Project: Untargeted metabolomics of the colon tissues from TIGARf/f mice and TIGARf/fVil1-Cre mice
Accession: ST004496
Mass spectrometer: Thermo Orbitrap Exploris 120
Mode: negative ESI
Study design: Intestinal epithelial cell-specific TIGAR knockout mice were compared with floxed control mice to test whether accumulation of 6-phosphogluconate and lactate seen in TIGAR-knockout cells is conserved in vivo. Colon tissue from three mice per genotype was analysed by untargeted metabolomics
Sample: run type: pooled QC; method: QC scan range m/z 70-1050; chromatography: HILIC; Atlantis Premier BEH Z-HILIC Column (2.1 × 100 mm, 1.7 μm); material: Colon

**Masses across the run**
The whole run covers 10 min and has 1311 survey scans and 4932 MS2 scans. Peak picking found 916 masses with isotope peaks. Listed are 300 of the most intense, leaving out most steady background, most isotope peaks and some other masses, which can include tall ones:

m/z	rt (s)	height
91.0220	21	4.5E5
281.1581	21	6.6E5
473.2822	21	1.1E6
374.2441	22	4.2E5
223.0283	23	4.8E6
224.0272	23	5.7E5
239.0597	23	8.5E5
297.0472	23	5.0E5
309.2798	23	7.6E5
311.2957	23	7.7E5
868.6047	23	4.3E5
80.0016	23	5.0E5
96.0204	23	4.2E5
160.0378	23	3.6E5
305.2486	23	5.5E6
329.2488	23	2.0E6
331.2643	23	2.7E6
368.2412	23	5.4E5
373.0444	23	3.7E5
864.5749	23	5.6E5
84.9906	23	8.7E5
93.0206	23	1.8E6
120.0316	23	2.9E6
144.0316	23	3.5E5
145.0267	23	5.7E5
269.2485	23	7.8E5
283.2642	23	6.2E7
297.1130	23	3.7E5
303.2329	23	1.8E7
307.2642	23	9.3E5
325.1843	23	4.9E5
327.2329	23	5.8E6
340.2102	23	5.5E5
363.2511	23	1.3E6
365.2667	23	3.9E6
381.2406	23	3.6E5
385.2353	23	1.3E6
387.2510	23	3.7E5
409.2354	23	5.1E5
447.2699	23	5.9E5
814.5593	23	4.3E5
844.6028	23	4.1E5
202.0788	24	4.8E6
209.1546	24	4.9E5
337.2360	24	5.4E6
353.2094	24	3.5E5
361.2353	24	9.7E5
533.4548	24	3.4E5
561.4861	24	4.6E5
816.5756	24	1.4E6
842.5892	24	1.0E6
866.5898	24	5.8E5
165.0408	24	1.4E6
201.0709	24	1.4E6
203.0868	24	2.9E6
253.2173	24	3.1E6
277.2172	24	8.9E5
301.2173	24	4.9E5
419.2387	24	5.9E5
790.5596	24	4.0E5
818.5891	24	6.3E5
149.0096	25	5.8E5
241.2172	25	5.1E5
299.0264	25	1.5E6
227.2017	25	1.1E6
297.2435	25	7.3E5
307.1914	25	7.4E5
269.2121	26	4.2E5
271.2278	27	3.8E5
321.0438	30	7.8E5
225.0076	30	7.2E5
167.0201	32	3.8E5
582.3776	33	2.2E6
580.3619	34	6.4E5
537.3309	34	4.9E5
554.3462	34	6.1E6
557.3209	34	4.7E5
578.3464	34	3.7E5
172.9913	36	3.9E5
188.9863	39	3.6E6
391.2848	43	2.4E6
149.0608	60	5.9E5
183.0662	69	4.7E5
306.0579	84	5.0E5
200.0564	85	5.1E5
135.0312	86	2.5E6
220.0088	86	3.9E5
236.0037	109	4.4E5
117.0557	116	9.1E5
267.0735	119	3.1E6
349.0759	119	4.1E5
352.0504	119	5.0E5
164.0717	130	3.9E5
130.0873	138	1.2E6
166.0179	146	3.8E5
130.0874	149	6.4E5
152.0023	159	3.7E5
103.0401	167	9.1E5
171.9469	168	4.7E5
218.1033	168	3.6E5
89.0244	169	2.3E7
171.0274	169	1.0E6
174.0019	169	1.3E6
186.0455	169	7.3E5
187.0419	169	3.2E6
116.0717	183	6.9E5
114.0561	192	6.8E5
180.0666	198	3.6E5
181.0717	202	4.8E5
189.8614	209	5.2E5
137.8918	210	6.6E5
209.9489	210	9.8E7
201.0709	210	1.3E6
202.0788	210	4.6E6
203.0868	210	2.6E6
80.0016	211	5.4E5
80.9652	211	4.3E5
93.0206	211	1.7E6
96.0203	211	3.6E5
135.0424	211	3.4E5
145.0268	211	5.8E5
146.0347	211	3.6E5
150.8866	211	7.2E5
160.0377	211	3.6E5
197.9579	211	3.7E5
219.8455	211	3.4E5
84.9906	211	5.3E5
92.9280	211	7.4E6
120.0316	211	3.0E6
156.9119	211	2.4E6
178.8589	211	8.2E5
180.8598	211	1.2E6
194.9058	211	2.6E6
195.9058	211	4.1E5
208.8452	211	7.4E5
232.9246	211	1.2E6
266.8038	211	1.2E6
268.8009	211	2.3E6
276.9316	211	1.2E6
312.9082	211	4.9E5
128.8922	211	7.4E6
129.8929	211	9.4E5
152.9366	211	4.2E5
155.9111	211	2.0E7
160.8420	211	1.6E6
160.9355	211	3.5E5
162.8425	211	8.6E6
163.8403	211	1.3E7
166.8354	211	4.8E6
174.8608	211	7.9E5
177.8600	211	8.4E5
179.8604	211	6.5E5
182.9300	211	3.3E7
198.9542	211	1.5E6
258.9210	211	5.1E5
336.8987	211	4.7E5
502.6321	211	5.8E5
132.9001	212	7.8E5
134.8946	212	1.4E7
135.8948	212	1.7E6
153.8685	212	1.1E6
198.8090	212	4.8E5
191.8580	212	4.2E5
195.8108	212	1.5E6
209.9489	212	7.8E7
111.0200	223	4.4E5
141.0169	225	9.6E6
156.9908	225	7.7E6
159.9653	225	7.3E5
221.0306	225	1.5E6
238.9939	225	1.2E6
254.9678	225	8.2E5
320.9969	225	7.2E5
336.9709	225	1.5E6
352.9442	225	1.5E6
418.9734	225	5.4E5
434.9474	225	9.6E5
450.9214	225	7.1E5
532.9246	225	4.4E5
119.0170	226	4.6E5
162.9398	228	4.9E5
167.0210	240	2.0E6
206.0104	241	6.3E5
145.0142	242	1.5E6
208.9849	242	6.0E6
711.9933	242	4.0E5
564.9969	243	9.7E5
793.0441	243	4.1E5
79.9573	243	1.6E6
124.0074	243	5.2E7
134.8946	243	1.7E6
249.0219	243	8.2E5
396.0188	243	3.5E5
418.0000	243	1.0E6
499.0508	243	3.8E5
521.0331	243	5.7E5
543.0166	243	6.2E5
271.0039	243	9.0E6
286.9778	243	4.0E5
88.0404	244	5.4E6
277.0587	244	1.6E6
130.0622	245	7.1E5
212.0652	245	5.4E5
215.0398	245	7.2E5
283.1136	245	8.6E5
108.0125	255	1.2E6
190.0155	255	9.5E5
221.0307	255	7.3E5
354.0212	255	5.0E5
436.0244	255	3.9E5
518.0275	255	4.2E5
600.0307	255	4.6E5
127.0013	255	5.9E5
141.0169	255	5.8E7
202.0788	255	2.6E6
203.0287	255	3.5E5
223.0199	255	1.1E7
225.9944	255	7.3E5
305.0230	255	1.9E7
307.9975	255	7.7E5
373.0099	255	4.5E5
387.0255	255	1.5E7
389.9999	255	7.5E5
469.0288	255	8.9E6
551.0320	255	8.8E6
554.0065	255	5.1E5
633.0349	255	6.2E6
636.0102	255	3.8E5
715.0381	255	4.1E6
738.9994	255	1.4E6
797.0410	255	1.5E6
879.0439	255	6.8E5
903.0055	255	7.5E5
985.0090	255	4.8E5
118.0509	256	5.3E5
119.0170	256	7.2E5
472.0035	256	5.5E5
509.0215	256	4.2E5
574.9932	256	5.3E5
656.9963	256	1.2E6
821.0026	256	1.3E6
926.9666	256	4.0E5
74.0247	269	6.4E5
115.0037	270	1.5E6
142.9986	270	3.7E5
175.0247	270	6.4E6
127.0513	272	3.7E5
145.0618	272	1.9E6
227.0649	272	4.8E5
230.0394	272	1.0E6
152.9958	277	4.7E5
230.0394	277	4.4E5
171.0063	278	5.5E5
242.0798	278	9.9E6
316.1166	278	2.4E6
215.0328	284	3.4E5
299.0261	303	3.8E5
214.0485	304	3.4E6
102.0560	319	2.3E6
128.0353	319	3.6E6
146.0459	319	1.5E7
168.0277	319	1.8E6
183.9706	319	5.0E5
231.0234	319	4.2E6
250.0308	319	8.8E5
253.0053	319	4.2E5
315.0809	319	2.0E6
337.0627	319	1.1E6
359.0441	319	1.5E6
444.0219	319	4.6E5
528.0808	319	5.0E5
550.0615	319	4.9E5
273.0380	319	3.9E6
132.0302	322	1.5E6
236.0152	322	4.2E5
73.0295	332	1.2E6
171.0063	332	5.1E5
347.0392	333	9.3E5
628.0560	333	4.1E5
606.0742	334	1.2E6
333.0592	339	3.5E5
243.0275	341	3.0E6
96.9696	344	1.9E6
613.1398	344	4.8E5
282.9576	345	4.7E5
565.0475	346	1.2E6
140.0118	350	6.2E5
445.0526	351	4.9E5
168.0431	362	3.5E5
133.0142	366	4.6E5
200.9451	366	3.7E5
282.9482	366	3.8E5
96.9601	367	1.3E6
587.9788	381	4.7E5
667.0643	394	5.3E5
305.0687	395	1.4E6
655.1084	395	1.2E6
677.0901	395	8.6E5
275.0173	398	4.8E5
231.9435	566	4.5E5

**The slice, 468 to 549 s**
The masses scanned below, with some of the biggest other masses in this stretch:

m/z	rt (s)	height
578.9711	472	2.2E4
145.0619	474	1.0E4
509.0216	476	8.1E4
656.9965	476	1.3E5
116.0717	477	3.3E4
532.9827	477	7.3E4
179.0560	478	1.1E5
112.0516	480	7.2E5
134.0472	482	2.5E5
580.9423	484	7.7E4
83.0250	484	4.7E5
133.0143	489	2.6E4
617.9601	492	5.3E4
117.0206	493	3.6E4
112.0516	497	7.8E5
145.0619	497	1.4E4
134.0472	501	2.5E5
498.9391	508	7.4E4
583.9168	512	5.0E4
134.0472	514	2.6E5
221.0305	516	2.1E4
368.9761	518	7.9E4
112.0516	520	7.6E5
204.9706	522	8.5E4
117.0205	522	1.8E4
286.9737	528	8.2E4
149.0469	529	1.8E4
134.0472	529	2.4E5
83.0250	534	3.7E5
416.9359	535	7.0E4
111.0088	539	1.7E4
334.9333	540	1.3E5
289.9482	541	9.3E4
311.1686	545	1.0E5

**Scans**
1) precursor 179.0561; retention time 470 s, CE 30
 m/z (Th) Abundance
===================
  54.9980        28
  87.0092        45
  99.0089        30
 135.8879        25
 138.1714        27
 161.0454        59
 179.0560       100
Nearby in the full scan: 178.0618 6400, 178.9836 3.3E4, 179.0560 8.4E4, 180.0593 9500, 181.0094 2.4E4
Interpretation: Ion C6H11O6-, likely [M-H]- of C6H12O6; structure open.
Peak assignments: 87.0092 C3H3O3- loss of C3H8O3 | 99.0089 C4H3O3- | 161.0454 C6H9O5- loss of H2O | 179.0560 precursor
Candidates for C6H12O6 [M-H]-, with the chance of each: myo-Inositol, OC1C(O)C(O)C(O)C(O)C1O: 0.24 | CC(O)C(O)C(O)C(O)C=[O+][O-]: 0.04 | none of these: 0.72

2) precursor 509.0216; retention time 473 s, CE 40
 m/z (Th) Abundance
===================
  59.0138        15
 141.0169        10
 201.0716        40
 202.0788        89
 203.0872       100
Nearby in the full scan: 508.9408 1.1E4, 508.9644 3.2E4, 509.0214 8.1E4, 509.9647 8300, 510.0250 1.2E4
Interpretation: Reads as copper adduct ion (CuC15H18N4O12-).

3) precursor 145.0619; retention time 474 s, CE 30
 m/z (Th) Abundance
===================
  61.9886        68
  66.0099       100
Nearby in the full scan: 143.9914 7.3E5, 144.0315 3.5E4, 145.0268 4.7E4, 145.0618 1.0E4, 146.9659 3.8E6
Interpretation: The ion is C5H9N2O3-. The spectrum may be mixed.

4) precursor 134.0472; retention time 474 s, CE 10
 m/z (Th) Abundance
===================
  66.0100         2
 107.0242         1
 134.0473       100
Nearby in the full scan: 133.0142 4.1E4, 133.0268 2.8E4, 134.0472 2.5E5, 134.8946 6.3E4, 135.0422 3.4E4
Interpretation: The ion is C5H4N5-.

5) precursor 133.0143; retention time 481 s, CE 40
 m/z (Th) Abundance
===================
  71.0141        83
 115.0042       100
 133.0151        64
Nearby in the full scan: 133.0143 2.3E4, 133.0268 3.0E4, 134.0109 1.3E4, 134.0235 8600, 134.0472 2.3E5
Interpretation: The ion is C4H5O5-.
Peak assignments: 71.0141 C3H3O2- loss of CH2O3 | 115.0042 C4H3O4- loss of H2O | 133.0151 precursor

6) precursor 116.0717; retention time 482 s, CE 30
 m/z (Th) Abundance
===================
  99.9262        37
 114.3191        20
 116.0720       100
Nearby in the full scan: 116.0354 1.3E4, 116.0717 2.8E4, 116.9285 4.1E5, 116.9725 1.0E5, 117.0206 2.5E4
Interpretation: The ion is C5H10NO2-. A better scan would help confirm this.

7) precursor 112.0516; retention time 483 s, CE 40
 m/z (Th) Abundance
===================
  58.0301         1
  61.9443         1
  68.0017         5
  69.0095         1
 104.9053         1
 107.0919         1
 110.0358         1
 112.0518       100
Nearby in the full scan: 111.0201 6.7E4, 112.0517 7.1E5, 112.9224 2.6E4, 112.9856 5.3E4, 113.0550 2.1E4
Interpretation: Ion C4H6N3O-, likely [M-H]- of C4H7N3O; structure open.
Peak assignments: 58.0301 C2H4NO- loss of C2H2N2 | 68.0017 C2N2O-• | 69.0095 C2HN2O- loss of C2H5N | 112.0518 precursor
Candidates for C4H7N3O [M-H]-, with the chance of each: Creatinine, CN1CC(=O)NC1=N: 0.16 | 3-cyano-1,1-dimethylurea, CN(C)C(=O)NC#N: 0.16 | none of these: 0.68

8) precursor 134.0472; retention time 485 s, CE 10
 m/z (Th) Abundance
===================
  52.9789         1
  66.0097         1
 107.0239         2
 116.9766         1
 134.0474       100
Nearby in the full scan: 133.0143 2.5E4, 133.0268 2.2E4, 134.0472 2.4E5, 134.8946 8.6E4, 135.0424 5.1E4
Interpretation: The ion is C5H4N5-.

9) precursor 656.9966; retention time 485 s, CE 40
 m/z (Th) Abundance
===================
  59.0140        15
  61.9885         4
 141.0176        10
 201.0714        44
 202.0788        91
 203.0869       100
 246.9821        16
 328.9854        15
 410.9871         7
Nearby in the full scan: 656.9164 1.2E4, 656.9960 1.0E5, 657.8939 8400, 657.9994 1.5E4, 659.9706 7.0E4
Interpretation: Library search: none. Tentative formulas, best first: C22H13N2O22- 0.30. By mass alone: 59.0140 C2H3O2-.

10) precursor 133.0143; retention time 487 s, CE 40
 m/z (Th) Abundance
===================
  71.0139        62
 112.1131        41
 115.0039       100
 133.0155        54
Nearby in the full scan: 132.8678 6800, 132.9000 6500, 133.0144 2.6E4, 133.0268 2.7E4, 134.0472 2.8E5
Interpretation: The ion is C4H5O5-.
Peak assignments: 71.0139 C3H3O2- loss of CH2O3 | 115.0039 C4H3O4- loss of H2O | 133.0155 precursor

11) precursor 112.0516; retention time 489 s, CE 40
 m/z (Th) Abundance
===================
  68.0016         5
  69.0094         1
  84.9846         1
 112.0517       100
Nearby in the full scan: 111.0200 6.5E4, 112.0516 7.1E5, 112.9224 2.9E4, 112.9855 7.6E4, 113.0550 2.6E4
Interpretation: Ion C4H6N3O-, likely [M-H]- of C4H7N3O; structure open.
Peak assignments: 68.0016 C2N2O-• | 69.0094 C2HN2O- loss of C2H5N | 112.0517 precursor

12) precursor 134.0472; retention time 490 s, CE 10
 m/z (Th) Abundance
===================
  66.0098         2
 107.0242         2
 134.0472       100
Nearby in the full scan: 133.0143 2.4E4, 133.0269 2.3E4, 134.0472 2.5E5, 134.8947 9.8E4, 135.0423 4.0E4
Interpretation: The ion is C5H4N5-.

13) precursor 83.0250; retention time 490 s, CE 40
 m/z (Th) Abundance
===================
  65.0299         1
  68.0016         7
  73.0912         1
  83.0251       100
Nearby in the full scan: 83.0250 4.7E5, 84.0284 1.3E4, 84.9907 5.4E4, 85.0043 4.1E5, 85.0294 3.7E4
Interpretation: Ion C3H3N2O-, likely [M-H]- of C3H4N2O; structure open.
Peak assignments: 68.0016 C2N2O-• | 83.0251 precursor

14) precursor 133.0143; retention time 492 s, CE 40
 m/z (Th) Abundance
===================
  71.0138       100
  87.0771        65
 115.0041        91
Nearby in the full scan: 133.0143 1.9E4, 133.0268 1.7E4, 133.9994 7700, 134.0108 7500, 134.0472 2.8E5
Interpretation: The ion is C4H5O5-.
Peak assignments: 71.0138 C3H3O2- loss of CH2O3 | 115.0041 C4H3O4- loss of H2O

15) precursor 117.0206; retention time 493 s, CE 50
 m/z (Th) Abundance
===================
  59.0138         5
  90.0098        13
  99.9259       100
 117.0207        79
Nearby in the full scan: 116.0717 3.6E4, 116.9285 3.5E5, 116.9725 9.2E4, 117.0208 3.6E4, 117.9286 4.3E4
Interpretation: Likely inorganic or metal-containing ion. A better scan would help confirm this. The spectrum may be mixed.

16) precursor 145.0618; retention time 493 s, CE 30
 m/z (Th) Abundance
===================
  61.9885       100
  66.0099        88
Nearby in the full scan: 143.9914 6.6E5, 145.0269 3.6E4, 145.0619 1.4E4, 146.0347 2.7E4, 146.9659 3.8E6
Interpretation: The ion is C5H9N2O3-.

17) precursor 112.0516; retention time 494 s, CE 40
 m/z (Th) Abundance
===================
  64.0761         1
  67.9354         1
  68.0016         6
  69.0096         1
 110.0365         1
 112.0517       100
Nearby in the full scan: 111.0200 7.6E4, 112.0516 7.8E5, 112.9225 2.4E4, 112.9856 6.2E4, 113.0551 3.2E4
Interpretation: Ion C4H6N3O-, likely [M-H]- of C4H7N3O; structure open.
Peak assignments: 68.0016 C2N2O-• | 69.0096 C2HN2O- loss of C2H5N | 112.0517 precursor
Candidates for C4H7N3O [M-H]-, with the chance of each: Creatinine, CN1CC(=O)NC1=N: 0.16 | 3-cyano-1,1-dimethylurea, CN(C)C(=O)NC#N: 0.16 | none of these: 0.68

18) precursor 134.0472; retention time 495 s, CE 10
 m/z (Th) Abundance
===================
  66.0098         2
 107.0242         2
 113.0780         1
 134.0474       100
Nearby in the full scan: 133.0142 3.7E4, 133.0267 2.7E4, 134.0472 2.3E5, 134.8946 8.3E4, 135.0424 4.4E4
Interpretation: The ion is C5H4N5-.

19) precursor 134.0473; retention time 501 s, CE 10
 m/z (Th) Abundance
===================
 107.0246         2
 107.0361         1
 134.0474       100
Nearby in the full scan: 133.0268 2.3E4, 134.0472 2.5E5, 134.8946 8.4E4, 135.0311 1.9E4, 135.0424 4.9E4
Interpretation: The ion is C5H4N5-.
Peak assignments: 107.0361 C4H3N4- loss of HCN | 134.0474 precursor

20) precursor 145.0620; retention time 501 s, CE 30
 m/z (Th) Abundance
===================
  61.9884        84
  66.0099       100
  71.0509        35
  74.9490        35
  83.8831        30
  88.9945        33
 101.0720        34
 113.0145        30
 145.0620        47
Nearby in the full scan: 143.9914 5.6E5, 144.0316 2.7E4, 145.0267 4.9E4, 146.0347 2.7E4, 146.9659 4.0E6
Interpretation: The ion is C5H9N2O3-.

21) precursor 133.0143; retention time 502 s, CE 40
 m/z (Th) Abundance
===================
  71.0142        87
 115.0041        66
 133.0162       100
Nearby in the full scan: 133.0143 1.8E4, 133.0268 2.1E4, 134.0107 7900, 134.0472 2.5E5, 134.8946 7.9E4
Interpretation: The ion is C4H5O5-.
Peak assignments: 71.0142 C3H3O2- loss of CH2O3 | 115.0041 C4H3O4- loss of H2O

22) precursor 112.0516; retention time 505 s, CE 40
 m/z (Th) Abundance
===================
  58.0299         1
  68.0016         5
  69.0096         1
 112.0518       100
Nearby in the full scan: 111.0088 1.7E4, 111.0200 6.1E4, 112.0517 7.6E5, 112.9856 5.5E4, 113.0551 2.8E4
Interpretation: Ion C4H6N3O-, likely [M-H]- of C4H7N3O; structure open.
Peak assignments: 58.0299 C2H4NO- loss of C2H2N2 | 68.0016 C2N2O-• | 69.0096 C2HN2O- loss of C2H5N | 112.0518 precursor
Candidates for C4H7N3O [M-H]-, with the chance of each: Creatinine, CN1CC(=O)NC1=N: 0.16 | 3-cyano-1,1-dimethylurea, CN(C)C(=O)NC#N: 0.16 | none of these: 0.68

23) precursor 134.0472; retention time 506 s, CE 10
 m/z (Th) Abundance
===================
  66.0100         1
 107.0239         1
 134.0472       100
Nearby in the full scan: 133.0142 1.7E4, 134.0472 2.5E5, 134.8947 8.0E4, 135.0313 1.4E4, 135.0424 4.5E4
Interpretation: The ion is C5H4N5-.

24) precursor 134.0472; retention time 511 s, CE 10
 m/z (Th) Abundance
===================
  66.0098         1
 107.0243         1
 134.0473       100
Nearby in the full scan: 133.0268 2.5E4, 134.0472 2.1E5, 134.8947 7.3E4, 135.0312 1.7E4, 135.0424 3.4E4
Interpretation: The ion is C5H4N5-.

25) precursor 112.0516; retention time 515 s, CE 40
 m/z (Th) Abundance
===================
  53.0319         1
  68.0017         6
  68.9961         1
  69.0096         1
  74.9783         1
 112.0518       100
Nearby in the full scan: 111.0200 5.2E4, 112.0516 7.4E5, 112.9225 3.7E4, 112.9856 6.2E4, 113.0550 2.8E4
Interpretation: Ion C4H6N3O-, likely [M-H]- of C4H7N3O; structure open.
Peak assignments: 68.0017 C2N2O-• | 69.0096 C2HN2O- loss of C2H5N | 112.0518 precursor
Candidates for C4H7N3O [M-H]-, with the chance of each: 3-cyano-1,1-dimethylurea, CN(C)C(=O)NC#N: 0.10 | Creatinine, CN1CC(=O)NC1=N: 0.10 | none of these: 0.80

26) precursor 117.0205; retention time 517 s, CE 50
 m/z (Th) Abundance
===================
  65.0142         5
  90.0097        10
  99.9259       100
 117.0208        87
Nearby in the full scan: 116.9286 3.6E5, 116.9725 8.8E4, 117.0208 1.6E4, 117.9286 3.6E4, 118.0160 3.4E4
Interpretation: Likely inorganic or metal-containing ion. A better scan would help confirm this. The spectrum may be mixed.

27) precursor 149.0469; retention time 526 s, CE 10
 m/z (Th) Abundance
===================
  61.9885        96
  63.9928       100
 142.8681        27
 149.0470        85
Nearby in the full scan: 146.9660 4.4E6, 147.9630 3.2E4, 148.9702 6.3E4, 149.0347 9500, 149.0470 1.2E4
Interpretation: Best ion formula, uncertain: C6H5N4O-. The spectrum may be mixed.

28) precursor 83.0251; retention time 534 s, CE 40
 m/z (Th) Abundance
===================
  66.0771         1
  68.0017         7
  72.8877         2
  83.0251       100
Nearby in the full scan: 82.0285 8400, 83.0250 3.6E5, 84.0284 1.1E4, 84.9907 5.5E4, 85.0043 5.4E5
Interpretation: Ion C3H3N2O-, likely [M-H]- of C3H4N2O; structure open.
Peak assignments: 68.0017 C2N2O-• | 83.0251 precursor

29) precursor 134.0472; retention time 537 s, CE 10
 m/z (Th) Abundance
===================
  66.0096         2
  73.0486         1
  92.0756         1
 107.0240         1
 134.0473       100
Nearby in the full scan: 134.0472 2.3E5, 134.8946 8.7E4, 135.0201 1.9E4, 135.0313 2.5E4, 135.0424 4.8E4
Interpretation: The ion is C5H4N5-.

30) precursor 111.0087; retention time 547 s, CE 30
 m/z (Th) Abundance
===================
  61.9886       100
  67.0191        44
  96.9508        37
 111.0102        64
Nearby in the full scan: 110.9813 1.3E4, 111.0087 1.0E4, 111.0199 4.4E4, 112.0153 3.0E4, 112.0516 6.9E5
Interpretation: The ion is C5H3O3-. The spectrum may be mixed.

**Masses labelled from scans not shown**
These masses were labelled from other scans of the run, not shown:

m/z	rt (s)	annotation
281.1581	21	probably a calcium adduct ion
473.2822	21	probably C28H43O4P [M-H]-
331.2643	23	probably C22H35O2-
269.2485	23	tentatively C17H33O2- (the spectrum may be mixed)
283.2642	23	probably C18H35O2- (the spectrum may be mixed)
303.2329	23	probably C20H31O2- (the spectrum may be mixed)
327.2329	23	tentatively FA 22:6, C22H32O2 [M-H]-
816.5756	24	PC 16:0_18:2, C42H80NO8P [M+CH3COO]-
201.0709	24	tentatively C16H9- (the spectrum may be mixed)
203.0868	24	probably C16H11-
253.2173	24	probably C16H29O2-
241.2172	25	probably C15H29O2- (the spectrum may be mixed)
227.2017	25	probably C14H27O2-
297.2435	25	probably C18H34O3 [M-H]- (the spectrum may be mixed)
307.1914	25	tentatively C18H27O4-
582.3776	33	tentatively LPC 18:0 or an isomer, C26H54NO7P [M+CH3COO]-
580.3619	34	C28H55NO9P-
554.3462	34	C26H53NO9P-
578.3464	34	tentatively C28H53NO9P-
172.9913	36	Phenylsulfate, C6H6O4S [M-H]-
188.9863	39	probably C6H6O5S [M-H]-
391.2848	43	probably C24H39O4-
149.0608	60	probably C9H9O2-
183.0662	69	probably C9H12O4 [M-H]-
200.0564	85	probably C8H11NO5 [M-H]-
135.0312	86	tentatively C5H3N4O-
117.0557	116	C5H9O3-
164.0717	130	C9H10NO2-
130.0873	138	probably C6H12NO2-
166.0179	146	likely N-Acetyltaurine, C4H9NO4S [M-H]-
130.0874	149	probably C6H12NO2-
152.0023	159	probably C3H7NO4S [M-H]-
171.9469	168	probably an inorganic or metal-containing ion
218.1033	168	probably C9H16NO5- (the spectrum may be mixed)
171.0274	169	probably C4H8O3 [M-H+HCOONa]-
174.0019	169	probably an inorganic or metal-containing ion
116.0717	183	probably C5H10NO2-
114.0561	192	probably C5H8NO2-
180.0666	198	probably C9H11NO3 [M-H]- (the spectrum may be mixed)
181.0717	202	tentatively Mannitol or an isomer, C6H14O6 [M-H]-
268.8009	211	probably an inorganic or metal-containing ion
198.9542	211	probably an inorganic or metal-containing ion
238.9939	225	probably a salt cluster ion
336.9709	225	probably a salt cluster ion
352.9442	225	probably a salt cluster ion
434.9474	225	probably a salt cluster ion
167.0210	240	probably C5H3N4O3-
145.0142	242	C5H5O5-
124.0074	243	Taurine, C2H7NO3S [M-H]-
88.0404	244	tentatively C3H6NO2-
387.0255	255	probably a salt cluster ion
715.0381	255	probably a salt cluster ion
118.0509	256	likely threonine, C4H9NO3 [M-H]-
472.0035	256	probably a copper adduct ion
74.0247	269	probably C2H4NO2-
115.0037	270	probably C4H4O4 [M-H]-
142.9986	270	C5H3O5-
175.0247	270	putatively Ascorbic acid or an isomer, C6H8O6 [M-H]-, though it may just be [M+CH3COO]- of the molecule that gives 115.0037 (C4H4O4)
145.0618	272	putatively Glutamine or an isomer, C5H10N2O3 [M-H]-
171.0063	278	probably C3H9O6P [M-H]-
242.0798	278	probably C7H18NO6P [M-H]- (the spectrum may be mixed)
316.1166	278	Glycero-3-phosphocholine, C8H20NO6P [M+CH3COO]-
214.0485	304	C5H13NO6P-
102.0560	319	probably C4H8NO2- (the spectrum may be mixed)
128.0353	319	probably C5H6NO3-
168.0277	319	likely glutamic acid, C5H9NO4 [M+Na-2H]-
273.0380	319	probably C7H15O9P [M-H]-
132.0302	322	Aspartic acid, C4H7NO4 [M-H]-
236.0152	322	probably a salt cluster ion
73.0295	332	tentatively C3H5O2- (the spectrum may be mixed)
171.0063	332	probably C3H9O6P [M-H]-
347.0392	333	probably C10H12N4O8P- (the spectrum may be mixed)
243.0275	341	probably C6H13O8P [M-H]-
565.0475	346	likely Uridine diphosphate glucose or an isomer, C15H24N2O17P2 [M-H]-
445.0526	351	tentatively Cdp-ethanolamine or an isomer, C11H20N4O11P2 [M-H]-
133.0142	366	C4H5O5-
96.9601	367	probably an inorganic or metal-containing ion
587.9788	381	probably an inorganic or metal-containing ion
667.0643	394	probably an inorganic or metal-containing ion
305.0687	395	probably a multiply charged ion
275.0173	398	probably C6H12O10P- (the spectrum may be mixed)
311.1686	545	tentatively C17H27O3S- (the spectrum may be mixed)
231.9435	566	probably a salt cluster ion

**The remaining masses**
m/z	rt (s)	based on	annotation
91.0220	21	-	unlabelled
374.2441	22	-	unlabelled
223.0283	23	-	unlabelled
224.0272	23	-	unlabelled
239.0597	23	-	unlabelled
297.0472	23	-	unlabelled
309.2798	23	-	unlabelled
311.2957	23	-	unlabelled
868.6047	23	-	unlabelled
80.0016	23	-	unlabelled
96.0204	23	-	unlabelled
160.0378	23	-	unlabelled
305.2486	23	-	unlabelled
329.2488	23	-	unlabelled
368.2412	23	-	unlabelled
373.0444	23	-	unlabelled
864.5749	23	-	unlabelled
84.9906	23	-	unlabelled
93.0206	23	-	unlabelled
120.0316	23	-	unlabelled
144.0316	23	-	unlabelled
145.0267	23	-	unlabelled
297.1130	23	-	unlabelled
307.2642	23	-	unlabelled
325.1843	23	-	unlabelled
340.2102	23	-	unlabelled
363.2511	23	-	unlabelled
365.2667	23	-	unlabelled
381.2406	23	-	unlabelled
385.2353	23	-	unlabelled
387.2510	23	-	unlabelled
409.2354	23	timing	probably [M-H+CH3COONa]- of the molecule that gives 327.2329 (tentatively FA 22:6)
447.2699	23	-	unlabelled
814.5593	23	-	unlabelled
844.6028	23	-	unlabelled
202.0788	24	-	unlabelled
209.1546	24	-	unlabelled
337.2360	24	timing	probably [M-H+HCOONa]- of the molecule that gives 269.2485 (tentatively C17H34O2)
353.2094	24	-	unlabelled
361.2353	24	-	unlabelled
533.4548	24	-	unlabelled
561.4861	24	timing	probably [2M+Na-2H]- of the molecule that gives 269.2485 (tentatively C17H34O2)
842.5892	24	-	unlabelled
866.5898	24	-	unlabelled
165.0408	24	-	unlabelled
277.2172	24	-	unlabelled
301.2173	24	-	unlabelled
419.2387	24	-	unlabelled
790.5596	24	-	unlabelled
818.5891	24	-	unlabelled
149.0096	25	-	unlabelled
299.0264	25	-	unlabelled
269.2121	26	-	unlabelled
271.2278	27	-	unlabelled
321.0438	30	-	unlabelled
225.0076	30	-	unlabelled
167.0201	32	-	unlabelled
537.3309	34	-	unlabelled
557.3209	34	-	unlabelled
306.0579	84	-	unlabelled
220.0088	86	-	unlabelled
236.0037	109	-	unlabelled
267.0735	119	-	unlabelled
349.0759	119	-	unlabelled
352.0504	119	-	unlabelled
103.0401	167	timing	probably [M-H]- of the molecule that gives 171.0274 (C4H8O3)
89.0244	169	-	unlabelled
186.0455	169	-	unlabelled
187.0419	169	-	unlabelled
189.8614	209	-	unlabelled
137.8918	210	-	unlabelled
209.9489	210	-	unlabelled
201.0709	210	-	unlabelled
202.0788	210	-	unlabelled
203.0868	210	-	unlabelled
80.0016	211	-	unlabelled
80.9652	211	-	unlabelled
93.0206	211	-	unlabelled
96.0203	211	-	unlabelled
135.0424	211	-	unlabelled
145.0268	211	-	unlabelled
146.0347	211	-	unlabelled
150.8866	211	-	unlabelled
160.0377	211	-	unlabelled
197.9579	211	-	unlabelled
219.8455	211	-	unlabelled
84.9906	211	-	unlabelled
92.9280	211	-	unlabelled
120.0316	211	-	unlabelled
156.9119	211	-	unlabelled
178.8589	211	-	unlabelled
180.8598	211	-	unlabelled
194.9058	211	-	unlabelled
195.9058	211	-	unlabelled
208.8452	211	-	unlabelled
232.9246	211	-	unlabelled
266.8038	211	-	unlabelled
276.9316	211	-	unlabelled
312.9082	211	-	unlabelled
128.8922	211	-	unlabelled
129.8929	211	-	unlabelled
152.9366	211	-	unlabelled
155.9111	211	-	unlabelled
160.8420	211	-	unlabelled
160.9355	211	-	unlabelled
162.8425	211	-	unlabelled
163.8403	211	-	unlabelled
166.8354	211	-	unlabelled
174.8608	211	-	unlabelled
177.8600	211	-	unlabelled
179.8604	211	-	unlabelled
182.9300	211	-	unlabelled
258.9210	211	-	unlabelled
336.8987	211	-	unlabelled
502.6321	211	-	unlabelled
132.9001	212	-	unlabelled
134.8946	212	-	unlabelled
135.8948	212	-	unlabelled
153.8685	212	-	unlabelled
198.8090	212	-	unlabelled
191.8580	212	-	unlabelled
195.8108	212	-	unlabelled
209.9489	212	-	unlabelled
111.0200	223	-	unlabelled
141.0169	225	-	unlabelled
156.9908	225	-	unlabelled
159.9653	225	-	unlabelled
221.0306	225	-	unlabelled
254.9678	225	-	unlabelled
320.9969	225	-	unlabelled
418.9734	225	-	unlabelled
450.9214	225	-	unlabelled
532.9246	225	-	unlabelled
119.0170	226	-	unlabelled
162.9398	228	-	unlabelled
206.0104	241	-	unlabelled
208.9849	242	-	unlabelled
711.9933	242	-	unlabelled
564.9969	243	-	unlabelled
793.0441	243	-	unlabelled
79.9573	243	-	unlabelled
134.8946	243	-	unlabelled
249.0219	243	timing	probably [2M-H]- of the molecule that gives 124.0074 (Taurine)
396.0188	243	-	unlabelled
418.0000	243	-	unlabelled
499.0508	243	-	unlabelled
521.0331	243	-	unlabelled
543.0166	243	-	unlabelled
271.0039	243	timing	probably [2M+Na-2H]- of the molecule that gives 124.0074 (Taurine)
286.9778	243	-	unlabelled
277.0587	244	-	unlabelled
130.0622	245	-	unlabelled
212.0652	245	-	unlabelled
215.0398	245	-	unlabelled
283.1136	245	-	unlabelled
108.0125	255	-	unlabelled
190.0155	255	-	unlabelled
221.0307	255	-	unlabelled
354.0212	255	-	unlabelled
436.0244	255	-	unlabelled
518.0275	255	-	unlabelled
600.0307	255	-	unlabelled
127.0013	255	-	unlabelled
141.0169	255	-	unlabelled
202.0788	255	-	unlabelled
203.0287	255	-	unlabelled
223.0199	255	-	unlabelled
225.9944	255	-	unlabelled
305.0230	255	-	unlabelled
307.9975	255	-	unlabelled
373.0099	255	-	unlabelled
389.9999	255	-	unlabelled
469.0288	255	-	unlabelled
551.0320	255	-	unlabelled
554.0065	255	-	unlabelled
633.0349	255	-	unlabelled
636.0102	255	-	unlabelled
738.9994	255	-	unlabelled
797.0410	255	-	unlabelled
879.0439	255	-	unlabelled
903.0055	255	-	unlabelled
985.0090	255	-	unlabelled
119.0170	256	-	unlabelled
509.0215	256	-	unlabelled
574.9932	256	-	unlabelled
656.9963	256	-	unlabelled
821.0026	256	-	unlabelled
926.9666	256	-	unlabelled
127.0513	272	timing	probably [M-H-H2O]- of the molecule that gives 145.0618 (putatively Glutamine or an isomer)
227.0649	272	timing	probably [M-H+CH3COONa]- of the molecule that gives 145.0618 (putatively Glutamine or an isomer)
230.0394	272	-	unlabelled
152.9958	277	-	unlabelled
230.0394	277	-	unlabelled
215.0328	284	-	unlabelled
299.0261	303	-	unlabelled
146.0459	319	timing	probably [M-H]- of the molecule that gives 168.0277 (likely glutamic acid)
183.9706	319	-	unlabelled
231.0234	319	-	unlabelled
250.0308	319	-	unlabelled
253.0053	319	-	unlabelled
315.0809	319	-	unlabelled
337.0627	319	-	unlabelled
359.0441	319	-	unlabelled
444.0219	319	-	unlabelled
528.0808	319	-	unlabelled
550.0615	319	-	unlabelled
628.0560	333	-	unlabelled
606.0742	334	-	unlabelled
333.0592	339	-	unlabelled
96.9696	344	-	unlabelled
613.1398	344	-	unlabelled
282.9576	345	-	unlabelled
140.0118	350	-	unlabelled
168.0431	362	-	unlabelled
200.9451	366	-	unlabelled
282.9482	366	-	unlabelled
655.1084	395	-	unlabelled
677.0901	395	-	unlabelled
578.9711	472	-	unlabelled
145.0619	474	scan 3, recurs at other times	probably C5H9N2O3- (the spectrum may be mixed) (perhaps background, or a peak's tail)
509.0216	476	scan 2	probably a copper adduct ion
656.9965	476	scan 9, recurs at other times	unlabelled (perhaps background, or a peak's tail)
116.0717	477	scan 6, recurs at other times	probably C5H10NO2- (perhaps background, or a peak's tail)
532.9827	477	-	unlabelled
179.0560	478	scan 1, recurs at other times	probably C6H12O6 [M-H]- (perhaps background, or a peak's tail)
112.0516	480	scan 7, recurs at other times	probably C4H7N3O [M-H]- (perhaps background, or a peak's tail)
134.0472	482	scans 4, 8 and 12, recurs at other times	C5H4N5- (perhaps background, or a peak's tail)
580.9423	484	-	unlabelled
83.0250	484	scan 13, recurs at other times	probably C3H4N2O [M-H]- (perhaps background, or a peak's tail)
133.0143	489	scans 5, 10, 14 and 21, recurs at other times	C4H5O5- (perhaps background, or a peak's tail)
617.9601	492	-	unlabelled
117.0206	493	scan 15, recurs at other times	probably an inorganic or metal-containing ion (perhaps background, or a peak's tail)
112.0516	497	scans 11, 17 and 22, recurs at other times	probably C4H7N3O [M-H]- (perhaps background, or a peak's tail)
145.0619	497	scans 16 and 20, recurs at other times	C5H9N2O3- (perhaps background, or a peak's tail)
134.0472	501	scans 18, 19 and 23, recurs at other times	C5H4N5- (perhaps background, or a peak's tail)
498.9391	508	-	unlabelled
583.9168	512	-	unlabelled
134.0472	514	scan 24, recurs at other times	C5H4N5- (perhaps background, or a peak's tail)
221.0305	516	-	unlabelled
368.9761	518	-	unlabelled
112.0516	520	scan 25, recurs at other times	probably C4H7N3O [M-H]- (perhaps background, or a peak's tail)
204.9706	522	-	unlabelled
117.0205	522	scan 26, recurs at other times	probably an inorganic or metal-containing ion (perhaps background, or a peak's tail)
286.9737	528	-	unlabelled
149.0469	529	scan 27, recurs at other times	tentatively C6H5N4O- (the spectrum may be mixed) (perhaps background, or a peak's tail)
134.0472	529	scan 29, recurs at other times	C5H4N5- (perhaps background, or a peak's tail)
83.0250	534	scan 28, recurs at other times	probably C3H4N2O [M-H]- (perhaps background, or a peak's tail)
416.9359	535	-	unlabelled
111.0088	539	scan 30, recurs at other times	probably C5H3O3- (the spectrum may be mixed) (perhaps background, or a peak's tail)
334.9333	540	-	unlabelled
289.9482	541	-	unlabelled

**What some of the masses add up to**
- At 23 s, 2 masses probably come from one molecule, tentatively FA 22:6 (C22H32O2): 327.2329 [M-H]- and 409.2354 [M-H+CH3COONa]-.
- At 23 s, 3 masses probably come from one molecule, C17H34O2: 269.2485 [M-H]-, 337.2360 [M-H+HCOONa]- and 561.4861 [2M+Na-2H]-.
- At 169 s, 2 masses probably come from one molecule, C4H8O3: 171.0274 [M-H+HCOONa]- and 103.0401 [M-H]-.
- At 243 s, 3 masses probably come from one molecule, Taurine (C2H7NO3S): 124.0074 [M-H]-, 249.0219 [2M-H]- and 271.0039 [2M+Na-2H]-.
- At 272 s, 3 masses probably come from one molecule, putatively Glutamine or an isomer (C5H10N2O3): 145.0618 [M-H]-, 227.0649 [M-H+CH3COONa]- and 127.0513 [M-H-H2O]-.
- At 319 s, 2 masses probably come from one molecule, likely glutamic acid (C5H9NO4): 168.0277 [M+Na-2H]- and 146.0459 [M-H]-.